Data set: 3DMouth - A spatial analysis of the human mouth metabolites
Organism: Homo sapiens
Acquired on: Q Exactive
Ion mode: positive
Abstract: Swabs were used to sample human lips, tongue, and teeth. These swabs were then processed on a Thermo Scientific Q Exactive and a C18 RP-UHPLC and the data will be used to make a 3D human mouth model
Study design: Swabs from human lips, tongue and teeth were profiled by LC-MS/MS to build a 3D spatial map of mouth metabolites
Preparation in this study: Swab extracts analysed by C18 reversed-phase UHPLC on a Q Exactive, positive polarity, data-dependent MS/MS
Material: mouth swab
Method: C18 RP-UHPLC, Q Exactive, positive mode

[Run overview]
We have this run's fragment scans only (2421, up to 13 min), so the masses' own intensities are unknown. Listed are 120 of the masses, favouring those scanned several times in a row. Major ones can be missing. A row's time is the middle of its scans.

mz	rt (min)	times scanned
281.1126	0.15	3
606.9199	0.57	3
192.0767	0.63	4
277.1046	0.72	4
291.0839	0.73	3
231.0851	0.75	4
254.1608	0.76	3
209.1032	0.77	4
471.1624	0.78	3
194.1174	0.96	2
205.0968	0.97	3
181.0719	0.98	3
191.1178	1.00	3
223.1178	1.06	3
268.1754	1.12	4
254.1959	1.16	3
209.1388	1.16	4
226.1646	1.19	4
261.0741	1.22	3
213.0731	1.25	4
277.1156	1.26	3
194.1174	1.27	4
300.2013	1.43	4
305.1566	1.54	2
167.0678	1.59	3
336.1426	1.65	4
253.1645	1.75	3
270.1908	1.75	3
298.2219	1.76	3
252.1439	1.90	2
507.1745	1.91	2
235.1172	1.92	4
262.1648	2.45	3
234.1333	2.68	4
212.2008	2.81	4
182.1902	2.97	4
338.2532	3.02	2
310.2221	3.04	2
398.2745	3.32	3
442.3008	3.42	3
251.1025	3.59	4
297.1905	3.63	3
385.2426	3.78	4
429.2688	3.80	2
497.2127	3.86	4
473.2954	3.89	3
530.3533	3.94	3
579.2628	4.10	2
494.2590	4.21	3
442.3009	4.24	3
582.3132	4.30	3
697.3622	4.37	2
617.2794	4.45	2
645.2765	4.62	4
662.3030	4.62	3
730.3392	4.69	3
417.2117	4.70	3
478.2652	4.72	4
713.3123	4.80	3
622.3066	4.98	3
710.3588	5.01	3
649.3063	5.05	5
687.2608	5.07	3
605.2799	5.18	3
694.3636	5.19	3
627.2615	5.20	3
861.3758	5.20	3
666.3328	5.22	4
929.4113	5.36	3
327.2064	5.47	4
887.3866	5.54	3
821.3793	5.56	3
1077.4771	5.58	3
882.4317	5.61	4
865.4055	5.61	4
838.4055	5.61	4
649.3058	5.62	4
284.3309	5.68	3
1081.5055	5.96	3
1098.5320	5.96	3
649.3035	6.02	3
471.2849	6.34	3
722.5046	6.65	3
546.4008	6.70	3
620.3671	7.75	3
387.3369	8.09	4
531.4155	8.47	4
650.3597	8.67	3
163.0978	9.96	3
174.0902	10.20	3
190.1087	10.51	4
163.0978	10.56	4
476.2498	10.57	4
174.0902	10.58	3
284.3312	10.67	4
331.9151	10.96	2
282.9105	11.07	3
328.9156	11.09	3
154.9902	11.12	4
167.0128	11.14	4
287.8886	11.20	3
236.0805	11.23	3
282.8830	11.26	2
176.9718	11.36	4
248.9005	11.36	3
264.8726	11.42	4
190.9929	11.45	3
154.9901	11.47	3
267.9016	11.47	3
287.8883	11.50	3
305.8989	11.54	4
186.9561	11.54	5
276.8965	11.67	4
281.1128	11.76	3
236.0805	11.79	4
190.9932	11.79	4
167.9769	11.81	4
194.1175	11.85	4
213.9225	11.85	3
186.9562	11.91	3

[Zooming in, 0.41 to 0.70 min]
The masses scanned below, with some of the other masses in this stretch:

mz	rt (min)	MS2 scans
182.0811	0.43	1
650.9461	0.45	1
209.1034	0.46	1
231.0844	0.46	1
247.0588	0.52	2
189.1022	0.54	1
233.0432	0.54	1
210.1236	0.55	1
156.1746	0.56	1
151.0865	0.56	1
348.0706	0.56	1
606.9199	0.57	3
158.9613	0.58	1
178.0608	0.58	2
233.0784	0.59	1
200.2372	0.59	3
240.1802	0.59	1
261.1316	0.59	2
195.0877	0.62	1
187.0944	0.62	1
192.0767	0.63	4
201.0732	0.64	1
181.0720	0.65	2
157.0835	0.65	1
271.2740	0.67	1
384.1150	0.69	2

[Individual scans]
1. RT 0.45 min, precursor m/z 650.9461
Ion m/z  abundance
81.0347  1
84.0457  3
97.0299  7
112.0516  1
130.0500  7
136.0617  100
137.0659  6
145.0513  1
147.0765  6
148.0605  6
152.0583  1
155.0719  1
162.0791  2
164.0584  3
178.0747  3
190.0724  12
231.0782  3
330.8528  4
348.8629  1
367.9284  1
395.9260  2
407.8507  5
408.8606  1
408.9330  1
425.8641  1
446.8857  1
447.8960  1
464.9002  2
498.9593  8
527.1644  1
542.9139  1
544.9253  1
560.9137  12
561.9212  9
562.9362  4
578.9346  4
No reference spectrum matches. No confident formula. Fragments with one fitting formula: 130.0500 C5H8NO3+, 97.0299 C5H5O2+.

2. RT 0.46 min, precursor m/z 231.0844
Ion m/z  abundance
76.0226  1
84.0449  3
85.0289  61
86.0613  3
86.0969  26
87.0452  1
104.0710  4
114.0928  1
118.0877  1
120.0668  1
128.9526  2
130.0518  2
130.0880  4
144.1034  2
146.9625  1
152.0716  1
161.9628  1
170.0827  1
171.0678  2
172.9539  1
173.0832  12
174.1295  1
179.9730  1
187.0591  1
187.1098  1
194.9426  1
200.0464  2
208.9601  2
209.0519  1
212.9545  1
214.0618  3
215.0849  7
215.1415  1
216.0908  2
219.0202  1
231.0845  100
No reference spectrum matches. No confident formula. Fragments with one fitting formula: 84.0449 C4H6NO+.

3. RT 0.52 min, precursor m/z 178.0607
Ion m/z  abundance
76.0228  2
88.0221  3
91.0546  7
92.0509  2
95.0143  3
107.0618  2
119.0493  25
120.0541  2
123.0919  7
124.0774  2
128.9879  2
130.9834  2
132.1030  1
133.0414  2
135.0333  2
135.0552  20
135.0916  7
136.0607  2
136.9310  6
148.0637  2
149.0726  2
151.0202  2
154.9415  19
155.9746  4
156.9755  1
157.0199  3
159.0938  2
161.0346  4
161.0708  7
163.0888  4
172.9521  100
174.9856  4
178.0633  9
The ion is C8H8N3O2+. Much of the strong signal is not assigned to this ion.

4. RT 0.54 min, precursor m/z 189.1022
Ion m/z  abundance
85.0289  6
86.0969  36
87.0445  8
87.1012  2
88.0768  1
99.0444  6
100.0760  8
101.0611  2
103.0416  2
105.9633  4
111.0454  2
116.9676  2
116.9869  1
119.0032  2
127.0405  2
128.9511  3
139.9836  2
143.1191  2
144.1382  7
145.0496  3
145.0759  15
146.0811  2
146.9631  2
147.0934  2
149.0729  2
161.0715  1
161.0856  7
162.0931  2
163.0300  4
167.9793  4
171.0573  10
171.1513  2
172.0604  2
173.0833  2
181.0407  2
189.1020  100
Ion C11H13N2O+, likely [M+H]+ of C11H12N2O; structure open.

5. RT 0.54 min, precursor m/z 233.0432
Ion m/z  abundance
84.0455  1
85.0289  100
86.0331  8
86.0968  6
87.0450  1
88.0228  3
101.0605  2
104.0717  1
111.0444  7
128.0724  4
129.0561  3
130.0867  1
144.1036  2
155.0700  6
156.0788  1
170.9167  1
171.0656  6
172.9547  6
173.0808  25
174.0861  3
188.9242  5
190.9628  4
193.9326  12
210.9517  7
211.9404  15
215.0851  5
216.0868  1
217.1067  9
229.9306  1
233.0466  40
Likely inorganic or metal-containing ion. This scan alone may not settle the call.

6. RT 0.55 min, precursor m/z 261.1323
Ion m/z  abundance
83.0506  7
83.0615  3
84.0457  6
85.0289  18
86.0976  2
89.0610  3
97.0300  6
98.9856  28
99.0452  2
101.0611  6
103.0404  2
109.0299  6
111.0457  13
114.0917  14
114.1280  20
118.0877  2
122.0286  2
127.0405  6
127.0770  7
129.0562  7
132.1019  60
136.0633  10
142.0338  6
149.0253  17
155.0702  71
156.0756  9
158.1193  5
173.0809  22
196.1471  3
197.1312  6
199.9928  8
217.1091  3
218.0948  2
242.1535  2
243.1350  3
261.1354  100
Ion formula probably C13H17N4O2+. May be an in-source fragment.

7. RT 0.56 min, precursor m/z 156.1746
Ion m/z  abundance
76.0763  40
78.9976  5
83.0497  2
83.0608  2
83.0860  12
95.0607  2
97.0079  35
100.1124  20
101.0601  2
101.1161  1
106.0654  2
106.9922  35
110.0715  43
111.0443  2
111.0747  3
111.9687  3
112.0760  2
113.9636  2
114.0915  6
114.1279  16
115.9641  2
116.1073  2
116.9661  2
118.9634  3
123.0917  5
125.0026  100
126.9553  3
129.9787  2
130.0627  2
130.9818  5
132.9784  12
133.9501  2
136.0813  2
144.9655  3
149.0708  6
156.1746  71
The ion is C10H22N+. Much of the strong signal is not assigned to this ion.

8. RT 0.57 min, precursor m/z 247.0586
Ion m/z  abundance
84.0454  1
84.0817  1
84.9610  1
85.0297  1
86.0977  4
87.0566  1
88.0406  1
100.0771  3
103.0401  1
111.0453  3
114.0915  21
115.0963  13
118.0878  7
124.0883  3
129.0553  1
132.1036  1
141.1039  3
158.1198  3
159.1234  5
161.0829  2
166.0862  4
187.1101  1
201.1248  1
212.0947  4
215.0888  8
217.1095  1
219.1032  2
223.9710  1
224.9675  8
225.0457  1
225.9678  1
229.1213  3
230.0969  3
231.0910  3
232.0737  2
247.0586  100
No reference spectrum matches. No confident formula. Fragments with one fitting formula: 118.0878 C5H12NO2+, 111.0453 C6H7O2+, 100.0771 C5H10NO+, 87.0566 C3H7N2O+, 86.0977 C5H12N+. Often a marker: 86.0977 (leucine or isoleucine immonium); isomers are possible.

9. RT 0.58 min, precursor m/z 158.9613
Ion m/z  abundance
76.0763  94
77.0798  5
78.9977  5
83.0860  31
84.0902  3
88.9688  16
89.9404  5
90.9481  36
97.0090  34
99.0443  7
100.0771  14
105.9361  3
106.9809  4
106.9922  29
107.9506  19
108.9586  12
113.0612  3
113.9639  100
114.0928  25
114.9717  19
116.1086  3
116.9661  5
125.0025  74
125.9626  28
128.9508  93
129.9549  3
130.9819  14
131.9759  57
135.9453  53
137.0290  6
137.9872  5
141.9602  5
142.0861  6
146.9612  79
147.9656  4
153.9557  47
Likely salt cluster ion.

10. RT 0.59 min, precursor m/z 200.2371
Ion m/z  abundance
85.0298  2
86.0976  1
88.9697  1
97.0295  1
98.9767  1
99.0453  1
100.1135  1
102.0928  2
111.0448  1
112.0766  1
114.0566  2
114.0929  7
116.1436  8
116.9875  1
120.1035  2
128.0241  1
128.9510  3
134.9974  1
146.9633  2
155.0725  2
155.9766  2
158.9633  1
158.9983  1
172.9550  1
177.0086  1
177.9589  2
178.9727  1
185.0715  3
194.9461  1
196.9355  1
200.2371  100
Ion formula probably C13H30N+.

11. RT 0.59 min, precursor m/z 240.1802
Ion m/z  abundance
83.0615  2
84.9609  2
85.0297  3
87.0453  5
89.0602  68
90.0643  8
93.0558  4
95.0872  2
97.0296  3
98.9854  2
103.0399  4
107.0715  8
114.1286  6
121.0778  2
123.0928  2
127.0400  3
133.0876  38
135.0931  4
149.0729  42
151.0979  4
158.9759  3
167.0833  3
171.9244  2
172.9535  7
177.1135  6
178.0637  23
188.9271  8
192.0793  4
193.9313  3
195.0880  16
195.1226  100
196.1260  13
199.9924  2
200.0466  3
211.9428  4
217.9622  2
Ion C10H26NO5+, likely [M+NH4]+ of C10H22O5; structure open.
Possible structures for C10H22O5 [M+NH4]+ (probability): 3,6,9,12-Tetraoxatetradecan-1-ol, CCOCCOCCOCCOCCO (38%); something else (62%)

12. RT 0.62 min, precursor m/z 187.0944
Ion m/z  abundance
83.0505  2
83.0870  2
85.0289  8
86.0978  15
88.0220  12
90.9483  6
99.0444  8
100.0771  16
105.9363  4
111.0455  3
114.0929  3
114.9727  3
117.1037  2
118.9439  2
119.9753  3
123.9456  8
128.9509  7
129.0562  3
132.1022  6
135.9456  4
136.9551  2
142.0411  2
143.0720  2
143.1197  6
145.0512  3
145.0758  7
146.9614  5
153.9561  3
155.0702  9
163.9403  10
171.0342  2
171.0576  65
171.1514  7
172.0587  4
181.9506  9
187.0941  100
Likely inorganic or metal-containing ion. This scan alone may not settle the call.

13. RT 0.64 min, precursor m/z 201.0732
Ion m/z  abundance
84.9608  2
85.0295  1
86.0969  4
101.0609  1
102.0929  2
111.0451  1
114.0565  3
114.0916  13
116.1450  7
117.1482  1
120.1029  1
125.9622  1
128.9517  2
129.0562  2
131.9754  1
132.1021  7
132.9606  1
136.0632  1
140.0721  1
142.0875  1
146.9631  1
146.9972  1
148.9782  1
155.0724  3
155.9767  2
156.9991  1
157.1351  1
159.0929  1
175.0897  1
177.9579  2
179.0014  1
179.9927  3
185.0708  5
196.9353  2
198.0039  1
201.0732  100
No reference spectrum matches. No confident formula. Fragments with one fitting formula: 101.0609 C5H9O2+.

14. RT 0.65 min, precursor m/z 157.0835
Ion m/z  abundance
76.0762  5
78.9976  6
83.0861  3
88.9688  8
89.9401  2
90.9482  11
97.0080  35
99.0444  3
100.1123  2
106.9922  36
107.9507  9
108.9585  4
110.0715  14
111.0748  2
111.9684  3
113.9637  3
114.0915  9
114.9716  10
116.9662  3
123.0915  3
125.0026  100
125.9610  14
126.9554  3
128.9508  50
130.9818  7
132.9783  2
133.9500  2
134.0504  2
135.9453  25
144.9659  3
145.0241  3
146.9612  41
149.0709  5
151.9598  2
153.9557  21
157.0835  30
Ion formula probably C6H14NaO3+. The call may need more than this one scan. Much of the strong signal is not assigned to this ion.

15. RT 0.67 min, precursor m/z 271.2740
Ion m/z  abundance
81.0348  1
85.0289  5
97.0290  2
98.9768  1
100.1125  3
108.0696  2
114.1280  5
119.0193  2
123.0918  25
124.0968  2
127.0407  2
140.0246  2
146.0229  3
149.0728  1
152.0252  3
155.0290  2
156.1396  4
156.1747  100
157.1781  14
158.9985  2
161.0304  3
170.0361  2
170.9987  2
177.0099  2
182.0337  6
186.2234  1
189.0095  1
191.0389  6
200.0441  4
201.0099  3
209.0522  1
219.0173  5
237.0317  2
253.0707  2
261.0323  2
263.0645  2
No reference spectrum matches. Ranked ion formulas (unconfirmed): C16H35N2O+ 0.20. Fragments with one fitting formula: 156.1747 C10H22N+.

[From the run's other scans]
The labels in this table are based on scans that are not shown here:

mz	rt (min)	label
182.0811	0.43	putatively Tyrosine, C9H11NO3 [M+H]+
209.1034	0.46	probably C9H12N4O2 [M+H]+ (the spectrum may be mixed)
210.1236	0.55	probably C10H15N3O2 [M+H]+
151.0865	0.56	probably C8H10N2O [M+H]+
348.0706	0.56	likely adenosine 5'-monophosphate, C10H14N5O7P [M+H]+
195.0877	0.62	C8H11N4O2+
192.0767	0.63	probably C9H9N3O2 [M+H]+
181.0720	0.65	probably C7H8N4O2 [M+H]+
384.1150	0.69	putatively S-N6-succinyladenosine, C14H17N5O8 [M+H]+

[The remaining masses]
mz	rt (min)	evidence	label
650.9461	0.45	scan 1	no label
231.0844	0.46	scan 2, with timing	probably [M+Na]+ of the molecule that gives 209.1034 (C9H12N4O2)
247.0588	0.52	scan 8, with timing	probably [M+K]+ of the molecule that gives 209.1034 (C9H12N4O2)
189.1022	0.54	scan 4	probably C11H12N2O [M+H]+
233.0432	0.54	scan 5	probably an inorganic or metal-containing ion
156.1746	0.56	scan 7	probably C10H22N+ (the spectrum may be mixed)
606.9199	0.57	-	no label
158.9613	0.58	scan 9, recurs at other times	probably a salt cluster ion (perhaps background, or a peak's tail)
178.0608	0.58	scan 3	probably C8H8N3O2+ (the spectrum may be mixed)
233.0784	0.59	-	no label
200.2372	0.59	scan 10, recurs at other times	tentatively C13H30N+ (perhaps background, or a peak's tail)
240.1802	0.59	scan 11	probably C10H22O5 [M+NH4]+
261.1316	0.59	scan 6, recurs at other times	tentatively C13H17N4O2+ (perhaps background, or a peak's tail)
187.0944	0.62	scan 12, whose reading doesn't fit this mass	no label
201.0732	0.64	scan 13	no label
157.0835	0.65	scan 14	tentatively C6H14NaO3+ (the spectrum may be mixed)
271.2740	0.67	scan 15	no label

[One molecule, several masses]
- At 0.46 min, 3 masses probably come from one molecule, C9H12N4O2: 209.1034 [M+H]+, 231.0844 [M+Na]+ and 247.0588 [M+K]+.